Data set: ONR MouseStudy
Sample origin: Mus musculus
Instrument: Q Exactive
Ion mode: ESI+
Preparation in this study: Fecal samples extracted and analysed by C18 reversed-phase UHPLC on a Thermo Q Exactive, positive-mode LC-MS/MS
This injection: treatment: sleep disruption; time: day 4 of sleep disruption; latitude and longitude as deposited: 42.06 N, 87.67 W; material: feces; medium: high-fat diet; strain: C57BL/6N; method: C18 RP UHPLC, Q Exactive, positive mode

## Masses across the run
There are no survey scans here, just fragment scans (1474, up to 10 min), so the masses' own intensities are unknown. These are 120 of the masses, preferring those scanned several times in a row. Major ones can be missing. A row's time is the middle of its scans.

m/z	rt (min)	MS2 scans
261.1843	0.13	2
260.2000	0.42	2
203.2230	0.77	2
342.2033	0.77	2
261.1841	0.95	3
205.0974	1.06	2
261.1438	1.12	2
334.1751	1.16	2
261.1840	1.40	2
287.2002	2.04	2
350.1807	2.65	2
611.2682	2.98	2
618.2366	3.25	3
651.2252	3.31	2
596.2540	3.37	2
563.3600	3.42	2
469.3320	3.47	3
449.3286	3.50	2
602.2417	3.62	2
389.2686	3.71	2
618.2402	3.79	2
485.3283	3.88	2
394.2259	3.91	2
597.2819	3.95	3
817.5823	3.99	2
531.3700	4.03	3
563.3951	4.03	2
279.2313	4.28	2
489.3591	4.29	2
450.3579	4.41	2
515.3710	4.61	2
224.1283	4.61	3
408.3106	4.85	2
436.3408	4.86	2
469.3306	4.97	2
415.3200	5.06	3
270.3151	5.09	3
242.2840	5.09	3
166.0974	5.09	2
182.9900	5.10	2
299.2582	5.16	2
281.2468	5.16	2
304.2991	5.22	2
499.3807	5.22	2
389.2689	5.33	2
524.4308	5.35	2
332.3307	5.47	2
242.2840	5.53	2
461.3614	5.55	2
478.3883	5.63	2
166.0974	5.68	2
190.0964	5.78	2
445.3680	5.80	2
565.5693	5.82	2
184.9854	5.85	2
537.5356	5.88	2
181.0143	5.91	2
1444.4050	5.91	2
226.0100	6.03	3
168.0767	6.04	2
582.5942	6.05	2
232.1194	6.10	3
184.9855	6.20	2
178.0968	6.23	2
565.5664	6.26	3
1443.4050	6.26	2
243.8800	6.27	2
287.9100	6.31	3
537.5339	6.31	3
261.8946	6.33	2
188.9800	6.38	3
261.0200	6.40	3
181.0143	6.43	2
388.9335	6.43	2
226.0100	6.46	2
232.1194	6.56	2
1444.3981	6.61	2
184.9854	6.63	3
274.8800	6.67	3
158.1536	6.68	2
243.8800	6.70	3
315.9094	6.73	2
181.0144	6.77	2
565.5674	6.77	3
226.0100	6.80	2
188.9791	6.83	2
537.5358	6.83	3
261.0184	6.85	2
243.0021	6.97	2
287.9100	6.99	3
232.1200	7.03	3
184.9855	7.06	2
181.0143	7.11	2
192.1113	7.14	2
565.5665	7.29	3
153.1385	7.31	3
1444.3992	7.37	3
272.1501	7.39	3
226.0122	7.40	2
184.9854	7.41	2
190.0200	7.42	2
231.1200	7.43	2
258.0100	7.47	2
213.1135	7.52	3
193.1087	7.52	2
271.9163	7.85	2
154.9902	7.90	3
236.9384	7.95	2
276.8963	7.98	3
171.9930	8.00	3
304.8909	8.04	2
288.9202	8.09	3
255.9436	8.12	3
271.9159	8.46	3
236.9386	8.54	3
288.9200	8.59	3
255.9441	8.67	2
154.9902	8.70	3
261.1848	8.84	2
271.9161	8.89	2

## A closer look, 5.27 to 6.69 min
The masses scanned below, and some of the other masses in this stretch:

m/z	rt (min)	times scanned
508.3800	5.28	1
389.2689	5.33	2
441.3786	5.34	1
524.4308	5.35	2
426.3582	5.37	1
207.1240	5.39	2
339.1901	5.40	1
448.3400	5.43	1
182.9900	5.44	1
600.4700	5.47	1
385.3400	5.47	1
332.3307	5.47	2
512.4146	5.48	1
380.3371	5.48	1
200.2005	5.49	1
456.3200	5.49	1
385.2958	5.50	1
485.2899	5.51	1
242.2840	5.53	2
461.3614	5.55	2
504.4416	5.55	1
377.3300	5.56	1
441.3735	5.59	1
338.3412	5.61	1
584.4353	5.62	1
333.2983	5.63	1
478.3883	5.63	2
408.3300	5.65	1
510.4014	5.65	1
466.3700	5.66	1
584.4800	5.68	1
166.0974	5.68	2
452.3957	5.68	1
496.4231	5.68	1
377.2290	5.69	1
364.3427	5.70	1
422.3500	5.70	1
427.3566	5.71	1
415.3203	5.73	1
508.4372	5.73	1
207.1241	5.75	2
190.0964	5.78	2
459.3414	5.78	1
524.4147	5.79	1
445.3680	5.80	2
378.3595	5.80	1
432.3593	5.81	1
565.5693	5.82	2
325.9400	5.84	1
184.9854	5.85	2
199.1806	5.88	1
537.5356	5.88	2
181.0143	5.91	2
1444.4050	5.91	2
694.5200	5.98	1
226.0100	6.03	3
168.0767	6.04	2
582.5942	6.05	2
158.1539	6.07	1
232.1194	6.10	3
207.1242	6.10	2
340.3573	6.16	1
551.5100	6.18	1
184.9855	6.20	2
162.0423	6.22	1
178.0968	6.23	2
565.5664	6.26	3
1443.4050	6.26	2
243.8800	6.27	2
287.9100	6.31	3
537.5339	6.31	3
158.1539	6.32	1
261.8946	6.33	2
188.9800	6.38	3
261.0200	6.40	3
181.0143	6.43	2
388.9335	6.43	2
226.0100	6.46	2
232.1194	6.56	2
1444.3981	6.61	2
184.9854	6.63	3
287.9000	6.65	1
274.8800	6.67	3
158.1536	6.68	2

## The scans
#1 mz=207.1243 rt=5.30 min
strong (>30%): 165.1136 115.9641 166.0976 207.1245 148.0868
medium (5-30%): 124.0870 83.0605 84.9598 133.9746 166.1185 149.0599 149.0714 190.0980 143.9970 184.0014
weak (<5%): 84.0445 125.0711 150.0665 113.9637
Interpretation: Assigned product ions: 166.0976 C8H12N3O+, 165.1136 C8H13N4+. Composition C10H15N4O+; not identified further. Estimated probability 0.95.

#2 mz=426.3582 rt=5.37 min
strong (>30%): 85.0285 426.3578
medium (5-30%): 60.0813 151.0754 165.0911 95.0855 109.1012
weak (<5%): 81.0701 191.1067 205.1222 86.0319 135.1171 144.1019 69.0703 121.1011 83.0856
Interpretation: Level 3: CAR 18:1 | C25H47NO4 | [M+H]+.

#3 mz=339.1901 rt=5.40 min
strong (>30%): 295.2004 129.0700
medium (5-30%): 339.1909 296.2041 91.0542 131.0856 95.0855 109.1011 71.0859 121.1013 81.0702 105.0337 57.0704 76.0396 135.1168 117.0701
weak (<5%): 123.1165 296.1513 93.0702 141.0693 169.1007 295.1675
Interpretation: Neutral losses: CO2 to 295.2004. Fragments with one fitting formula: 131.0856 C10H11+, 129.0700 C10H9+, 109.1011 C8H13+, 95.0855 C7H11+, 91.0542 C7H7+. Commonly read as 91.0542 (benzyl or tropylium), though other structures fit. Formula candidates: C17H27N2O5+, score 0.16. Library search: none.

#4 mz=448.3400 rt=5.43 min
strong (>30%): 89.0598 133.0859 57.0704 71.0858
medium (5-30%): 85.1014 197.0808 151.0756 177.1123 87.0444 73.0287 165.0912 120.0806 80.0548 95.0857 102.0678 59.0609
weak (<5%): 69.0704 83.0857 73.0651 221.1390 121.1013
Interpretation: Comes out with scan 2, and the two masses fit one molecule, C25H47NO4, as [M+H]+ there and [M+Na]+ here. Going by this scan only: Tentative composition C27H46NO4+. This scan alone may not settle the call. Estimated probability 0.74.

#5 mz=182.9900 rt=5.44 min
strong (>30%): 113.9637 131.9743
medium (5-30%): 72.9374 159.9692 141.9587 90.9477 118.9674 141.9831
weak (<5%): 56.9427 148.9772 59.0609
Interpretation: Likely inorganic or metal-containing ion. Estimated probability 0.80.

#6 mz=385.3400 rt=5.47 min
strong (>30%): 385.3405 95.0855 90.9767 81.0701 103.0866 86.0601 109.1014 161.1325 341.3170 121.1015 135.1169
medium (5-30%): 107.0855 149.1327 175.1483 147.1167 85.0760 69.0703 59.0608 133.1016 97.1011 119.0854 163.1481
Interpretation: Fragments with one fitting formula: 109.1014 C8H13+, 103.0866 C4H11N2O+, 95.0855 C7H11+, 86.0601 C4H8NO+, 81.0701 C6H9+. No formula scored well. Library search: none.

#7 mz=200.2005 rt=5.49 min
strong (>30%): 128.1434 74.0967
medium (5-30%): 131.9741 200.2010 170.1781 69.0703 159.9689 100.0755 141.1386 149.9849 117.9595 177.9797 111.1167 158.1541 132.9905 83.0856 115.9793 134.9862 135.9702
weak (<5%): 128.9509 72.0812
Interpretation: C12H26NO+; most likely C12H25NO as [M+H]+. No structure assigned. Estimated probability 0.89.

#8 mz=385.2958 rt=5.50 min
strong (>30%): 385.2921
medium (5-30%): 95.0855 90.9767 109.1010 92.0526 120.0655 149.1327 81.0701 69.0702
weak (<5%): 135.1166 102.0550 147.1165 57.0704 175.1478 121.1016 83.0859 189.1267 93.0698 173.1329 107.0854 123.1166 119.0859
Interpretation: Fragments with one fitting formula: 149.1327 C11H17+, 120.0655 C4H10NO3+, 109.1010 C8H13+, 95.0855 C7H11+, 81.0701 C6H9+. No formula scored well. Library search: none.

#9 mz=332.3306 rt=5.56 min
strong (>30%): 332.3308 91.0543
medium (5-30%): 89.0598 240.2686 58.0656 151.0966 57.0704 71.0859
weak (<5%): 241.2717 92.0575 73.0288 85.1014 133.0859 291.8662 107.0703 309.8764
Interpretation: Assigned product ions: 240.2686 C16H34N+, 91.0543 C7H7+. [M]+ of C23H42N: Benzyl-dimethyl-tetradecylammonium, CCCCCCCCCCCCCC[N+](C)(C)Cc1ccccc1, or an isomer much like it. Estimated probability 0.94. Likely class: Benzene and substituted derivatives.

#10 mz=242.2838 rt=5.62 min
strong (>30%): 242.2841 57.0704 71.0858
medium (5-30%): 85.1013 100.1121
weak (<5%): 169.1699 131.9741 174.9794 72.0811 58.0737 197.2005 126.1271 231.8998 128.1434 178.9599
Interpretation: Composition C16H36N+; not identified further. Estimated probability 1.00. Likely class: Organonitrogen compounds.

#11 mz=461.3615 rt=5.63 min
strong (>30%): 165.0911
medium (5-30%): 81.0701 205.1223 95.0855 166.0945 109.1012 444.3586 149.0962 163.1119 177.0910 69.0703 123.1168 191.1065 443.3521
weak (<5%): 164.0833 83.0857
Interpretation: Composition C29H49O4+; not identified further. Estimated probability 1.00. Likely class: Prenol lipids.

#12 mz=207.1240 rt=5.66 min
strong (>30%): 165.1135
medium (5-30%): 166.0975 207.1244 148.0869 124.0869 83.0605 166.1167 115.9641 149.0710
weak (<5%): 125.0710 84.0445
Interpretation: C10H15N4O+; most likely C10H14N4O as [M+H]+. No structure assigned. Estimated probability 0.80.

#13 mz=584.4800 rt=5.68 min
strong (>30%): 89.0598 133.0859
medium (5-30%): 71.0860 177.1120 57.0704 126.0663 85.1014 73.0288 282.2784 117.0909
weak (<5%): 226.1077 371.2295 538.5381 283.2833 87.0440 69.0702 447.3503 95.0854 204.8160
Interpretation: Fragments with one fitting formula: 89.0598 C4H9O2+, 85.1014 C6H13+, 73.0288 C3H5O2+, 71.0860 C5H11+, 57.0704 C4H9+. Commonly read as 89.0598 (polyethylene glycol unit), though other structures fit. No formula scored well. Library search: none.

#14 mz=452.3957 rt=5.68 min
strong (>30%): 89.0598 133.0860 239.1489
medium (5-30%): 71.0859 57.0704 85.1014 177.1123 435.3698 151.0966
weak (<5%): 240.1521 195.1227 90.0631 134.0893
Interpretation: Assigned product ions: 435.3698 C24H51O6+, 239.1489 C10H23O6+, 151.0966 C6H15O4+, 85.1014 C6H13+, 71.0859 C5H11+, 57.0704 C4H9+. [M+NH4]+ of C24H50O6; a weak lead is CCCCCCCCCCCCCCOCCOCCOCCOCCOCCO or something close to it. Estimated probability 0.55. Likely class: Organooxygen compounds.

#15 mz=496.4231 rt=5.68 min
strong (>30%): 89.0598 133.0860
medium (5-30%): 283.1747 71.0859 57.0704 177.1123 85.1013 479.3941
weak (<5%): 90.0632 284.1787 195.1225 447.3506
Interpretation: [M+NH4]+ of C26H54O7; a weak lead is 3,6,9,12,15,18-Hexaoxadotriacontan-1-ol, CCCCCCCCCCCCCCOCCOCCOCCOCCOCCOCCO or something close to it. Estimated probability 0.58. Likely class: Organooxygen compounds.

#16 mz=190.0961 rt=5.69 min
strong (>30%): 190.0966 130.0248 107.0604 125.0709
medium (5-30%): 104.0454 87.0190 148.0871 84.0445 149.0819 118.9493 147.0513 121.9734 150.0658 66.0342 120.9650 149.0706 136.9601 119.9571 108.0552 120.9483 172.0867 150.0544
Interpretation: Neutral losses: H2O to 172.0867. Fragment formulas: 150.0658 C7H8N3O+, 148.0871 C8H10N3+, 125.0709 C6H9N2O+, 107.0604 C6H7N2+, 84.0445 C4H6NO+, 66.0342 C4H4N+. C10H12N3O+; most likely C10H11N3O as [M+H]+. No structure assigned.

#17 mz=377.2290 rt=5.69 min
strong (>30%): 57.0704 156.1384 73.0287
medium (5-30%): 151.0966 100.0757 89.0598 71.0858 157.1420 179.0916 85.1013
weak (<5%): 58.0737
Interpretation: Tentative composition C22H33O5+. The call may need more than this one scan. Estimated probability 0.55.

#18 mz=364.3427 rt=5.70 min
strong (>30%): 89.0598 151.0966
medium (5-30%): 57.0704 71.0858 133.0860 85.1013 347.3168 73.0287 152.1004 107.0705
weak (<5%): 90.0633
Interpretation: Likely 2-[2-(2-tetradecoxyethoxy)ethoxy]ethanol, CCCCCCCCCCCCCCOCCOCCOCCO or a close isomer (C20H42O4, [M+NH4]+). Estimated probability 0.71. Likely class: Organooxygen compounds.

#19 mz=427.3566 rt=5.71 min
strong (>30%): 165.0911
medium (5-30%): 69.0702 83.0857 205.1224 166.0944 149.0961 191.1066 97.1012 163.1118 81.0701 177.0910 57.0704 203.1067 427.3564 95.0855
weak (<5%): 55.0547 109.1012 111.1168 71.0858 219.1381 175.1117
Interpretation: Assigned ions: 205.1224 C13H17O2+, 165.0911 C10H13O2+, 83.0857 C6H11+, 69.0702 C5H9+. C29H47O2+; most likely C29H46O2 as [M+H]+. No structure assigned. Estimated probability 0.84. Likely class: Prenol lipids.
Structure candidates for C29H46O2 [M+H]+, most likely first: 49% CC(C)=CCCC(C)=CCCC(C)CCCC1(C)CCc2c(C)c(O)c(C)c(C)c2O1; 51% not listed

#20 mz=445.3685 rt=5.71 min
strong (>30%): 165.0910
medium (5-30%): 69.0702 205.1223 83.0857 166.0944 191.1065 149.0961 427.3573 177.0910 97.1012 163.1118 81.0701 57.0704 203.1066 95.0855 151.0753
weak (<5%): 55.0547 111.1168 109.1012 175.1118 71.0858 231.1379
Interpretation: Peaks explained: 165.0910 C10H13O2+, 69.0702 C5H9+. C29H49O3+; most likely C29H48O3 as [M+H]+. No structure assigned. Estimated probability 0.71. Likely class: Prenol lipids.
Structure candidates for C29H48O3 [M+H]+, most likely first: 9% Cc1c(C)c2c(c(C)c1O)CC(=O)C(C)(CCCC(C)CCCC(C)CCCC(C)C)O2; 7% Cc1c(C)c2c(c(C)c1O)CCC(C)(CCCC(C)CCCC(C)CCCC1(C)CO1)O2 (in silico); 3% Cc1c(C)c2c(c(C)c1O)CCC(C)(CCCC(C)CCCC(C)CCC1OC1(C)C)O2 (in silico); 81% not listed

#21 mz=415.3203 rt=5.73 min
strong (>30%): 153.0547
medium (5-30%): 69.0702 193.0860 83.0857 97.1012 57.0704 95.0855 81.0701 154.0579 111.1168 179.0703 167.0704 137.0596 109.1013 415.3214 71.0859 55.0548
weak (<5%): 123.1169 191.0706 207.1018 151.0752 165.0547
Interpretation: Composition C27H43O3+; not identified further. Estimated probability 0.99. Likely class: Prenol lipids.

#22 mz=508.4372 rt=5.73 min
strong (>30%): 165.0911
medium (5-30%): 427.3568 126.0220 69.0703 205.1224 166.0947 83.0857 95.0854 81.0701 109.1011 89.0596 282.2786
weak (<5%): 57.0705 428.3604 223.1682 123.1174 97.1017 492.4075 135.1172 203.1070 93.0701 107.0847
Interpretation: C31H58NO4+; most likely C31H54O4 as [M+NH4]+. No structure assigned. Estimated probability 0.88. Likely class: Prenol lipids.

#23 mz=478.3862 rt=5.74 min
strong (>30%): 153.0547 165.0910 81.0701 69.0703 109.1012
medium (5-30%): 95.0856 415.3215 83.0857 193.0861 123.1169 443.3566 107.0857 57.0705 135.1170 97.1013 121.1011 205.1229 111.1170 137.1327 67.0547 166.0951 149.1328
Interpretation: Fragments with one fitting formula: 109.1012 C8H13+, 95.0856 C7H11+, 83.0857 C6H11+, 81.0701 C6H9+, 69.0703 C5H9+. No formula scored well. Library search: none.

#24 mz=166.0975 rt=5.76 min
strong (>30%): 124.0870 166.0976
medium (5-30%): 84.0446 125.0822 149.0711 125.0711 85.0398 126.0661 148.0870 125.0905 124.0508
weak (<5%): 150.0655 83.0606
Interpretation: Composition C8H12N3O+; not identified further. Estimated probability 1.00.

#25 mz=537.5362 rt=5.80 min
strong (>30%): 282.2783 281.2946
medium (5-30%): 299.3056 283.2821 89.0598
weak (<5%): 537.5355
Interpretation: [M+H]+ of C34H68N2O2; a weak lead is N-[2-(hexadecanoylamino)ethyl]hexadecanamide, CCCCCCCCCCCCCCCC(=O)NCCNC(=O)CCCCCCCCCCCCCCC or something close to it. Estimated probability 0.68. Likely class: Fatty Acyls.

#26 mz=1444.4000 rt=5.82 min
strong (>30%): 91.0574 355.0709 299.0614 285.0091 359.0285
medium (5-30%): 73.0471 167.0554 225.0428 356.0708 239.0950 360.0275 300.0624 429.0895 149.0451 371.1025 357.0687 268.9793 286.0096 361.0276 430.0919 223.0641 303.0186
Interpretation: Likely siloxane background ion. Estimated probability 0.95.

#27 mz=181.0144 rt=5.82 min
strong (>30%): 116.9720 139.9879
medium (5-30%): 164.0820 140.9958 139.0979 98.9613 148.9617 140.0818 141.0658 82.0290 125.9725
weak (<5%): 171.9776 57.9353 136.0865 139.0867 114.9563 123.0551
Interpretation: Likely nickel adduct ion: NiC6H9N3+. Estimated probability 0.54.

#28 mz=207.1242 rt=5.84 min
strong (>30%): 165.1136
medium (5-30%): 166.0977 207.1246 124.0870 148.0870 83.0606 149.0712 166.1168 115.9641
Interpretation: C10H15N4O+; most likely C10H14N4O as [M+H]+. No structure assigned. Estimated probability 0.80.

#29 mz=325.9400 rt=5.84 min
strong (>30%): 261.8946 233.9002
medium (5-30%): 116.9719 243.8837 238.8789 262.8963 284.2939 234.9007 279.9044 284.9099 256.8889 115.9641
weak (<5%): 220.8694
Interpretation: Likely inorganic or metal-containing ion. Estimated probability 0.80.

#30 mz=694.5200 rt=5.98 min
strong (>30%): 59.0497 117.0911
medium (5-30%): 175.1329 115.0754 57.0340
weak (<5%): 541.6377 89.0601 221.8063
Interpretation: Fragments with one fitting formula: 59.0497 C3H7O+, 57.0340 C3H5O+. Formula candidates: C47H68NO3+, score 0.17. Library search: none.

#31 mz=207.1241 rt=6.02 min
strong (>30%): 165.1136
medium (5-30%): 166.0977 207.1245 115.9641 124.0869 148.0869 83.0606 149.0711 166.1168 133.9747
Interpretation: Composition C10H15N4O+; not identified further. Estimated probability 0.95.

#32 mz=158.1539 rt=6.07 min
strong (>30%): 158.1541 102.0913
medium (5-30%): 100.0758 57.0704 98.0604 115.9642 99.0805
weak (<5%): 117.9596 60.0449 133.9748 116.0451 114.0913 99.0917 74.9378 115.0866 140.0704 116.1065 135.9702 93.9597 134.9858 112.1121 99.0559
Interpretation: C9H20NO+; most likely C9H19NO as [M+H]+. No structure assigned. Estimated probability 0.93.

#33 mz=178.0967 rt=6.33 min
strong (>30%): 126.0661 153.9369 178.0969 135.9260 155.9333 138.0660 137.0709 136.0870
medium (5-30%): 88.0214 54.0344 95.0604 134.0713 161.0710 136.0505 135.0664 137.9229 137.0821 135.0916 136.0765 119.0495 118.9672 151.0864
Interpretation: Composition C9H12N3O+; not identified further. Estimated probability 0.92.

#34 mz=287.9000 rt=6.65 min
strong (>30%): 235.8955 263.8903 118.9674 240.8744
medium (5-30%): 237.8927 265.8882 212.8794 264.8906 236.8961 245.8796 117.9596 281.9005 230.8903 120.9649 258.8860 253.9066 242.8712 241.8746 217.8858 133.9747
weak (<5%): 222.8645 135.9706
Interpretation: Likely inorganic or metal-containing ion. Estimated probability 0.80.

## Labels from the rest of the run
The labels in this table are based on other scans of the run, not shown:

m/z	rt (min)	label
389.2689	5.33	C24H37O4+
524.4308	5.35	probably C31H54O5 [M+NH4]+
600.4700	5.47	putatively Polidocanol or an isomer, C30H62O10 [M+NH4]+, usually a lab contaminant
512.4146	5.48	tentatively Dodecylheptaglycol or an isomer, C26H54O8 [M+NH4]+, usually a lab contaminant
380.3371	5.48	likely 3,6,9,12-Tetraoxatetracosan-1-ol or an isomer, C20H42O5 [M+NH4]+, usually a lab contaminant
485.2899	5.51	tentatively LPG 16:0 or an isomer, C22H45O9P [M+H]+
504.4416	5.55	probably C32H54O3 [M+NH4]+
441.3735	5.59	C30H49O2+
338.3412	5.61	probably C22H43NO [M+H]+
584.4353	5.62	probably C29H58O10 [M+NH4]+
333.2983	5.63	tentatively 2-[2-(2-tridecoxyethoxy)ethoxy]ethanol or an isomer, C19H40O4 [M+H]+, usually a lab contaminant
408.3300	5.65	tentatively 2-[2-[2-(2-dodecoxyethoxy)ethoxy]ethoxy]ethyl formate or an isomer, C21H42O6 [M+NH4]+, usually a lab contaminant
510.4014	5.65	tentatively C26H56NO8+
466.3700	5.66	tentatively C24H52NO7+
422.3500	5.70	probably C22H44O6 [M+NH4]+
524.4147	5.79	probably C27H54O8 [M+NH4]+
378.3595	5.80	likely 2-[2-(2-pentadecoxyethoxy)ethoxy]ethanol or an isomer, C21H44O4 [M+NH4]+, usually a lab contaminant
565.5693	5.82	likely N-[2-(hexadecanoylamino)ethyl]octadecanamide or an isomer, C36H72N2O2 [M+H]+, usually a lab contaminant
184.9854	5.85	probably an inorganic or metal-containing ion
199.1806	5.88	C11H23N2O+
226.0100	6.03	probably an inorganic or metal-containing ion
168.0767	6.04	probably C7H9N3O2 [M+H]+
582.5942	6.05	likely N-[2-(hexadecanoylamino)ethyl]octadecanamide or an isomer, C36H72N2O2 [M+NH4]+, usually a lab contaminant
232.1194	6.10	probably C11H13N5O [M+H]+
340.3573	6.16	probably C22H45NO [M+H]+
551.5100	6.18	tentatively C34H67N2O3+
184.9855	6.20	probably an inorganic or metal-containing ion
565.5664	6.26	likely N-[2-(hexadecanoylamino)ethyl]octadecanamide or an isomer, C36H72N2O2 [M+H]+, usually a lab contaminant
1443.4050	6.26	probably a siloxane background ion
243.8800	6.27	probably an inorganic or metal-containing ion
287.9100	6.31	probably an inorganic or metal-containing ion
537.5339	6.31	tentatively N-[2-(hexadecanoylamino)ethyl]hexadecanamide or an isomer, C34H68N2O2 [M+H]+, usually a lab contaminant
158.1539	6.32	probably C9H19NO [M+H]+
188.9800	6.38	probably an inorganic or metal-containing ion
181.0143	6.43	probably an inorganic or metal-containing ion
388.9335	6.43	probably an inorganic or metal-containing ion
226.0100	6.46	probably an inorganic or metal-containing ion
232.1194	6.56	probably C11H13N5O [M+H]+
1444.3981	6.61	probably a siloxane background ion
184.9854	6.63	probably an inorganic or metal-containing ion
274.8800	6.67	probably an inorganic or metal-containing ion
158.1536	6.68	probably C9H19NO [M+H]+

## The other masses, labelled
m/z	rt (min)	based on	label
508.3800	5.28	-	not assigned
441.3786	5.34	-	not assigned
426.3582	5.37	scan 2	CAR 18:1, C25H47NO4 [M+H]+
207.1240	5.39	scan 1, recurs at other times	C10H15N4O+ (perhaps background, or a peak's tail)
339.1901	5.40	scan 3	not assigned
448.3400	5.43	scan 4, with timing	tentatively C27H46NO4+, though it may just be [M+Na]+ of the molecule that gives 426.3582 (CAR 18:1)
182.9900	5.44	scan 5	probably an inorganic or metal-containing ion
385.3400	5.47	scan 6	not assigned
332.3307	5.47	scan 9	Benzyl-dimethyl-tetradecylammonium or an isomer, C23H42N [M]+, usually a lab contaminant
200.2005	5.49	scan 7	probably C12H25NO [M+H]+
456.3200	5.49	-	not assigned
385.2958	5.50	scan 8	not assigned
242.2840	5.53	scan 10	C16H36N+
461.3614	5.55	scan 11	C29H49O4+
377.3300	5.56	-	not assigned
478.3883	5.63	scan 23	not assigned
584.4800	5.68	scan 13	not assigned
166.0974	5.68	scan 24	C8H12N3O+
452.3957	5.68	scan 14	tentatively CCCCCCCCCCCCCCOCCOCCOCCOCCOCCO or an isomer, C24H50O6 [M+NH4]+, usually a lab contaminant
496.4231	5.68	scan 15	tentatively 3,6,9,12,15,18-Hexaoxadotriacontan-1-ol or an isomer, C26H54O7 [M+NH4]+, usually a lab contaminant
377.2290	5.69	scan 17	tentatively C22H33O5+
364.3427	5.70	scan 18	likely 2-[2-(2-tetradecoxyethoxy)ethoxy]ethanol or an isomer, C20H42O4 [M+NH4]+, usually a lab contaminant
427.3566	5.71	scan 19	probably C29H46O2 [M+H]+
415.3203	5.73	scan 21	C27H43O3+
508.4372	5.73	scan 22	probably C31H54O4 [M+NH4]+
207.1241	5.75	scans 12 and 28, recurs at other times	probably C10H14N4O [M+H]+ (perhaps background, or a peak's tail)
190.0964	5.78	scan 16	probably C10H11N3O [M+H]+
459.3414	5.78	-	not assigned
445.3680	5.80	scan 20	probably C29H48O3 [M+H]+
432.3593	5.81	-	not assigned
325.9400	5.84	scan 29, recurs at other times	probably an inorganic or metal-containing ion (perhaps background, or a peak's tail)
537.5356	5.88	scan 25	tentatively N-[2-(hexadecanoylamino)ethyl]hexadecanamide or an isomer, C34H68N2O2 [M+H]+, usually a lab contaminant
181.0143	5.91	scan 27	probably a nickel adduct ion
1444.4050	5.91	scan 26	probably a siloxane background ion
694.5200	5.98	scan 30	not assigned
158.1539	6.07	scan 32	probably C9H19NO [M+H]+
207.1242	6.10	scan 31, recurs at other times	C10H15N4O+ (perhaps background, or a peak's tail)
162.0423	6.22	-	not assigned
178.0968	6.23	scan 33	C9H12N3O+
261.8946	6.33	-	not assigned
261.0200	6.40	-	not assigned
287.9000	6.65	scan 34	probably an inorganic or metal-containing ion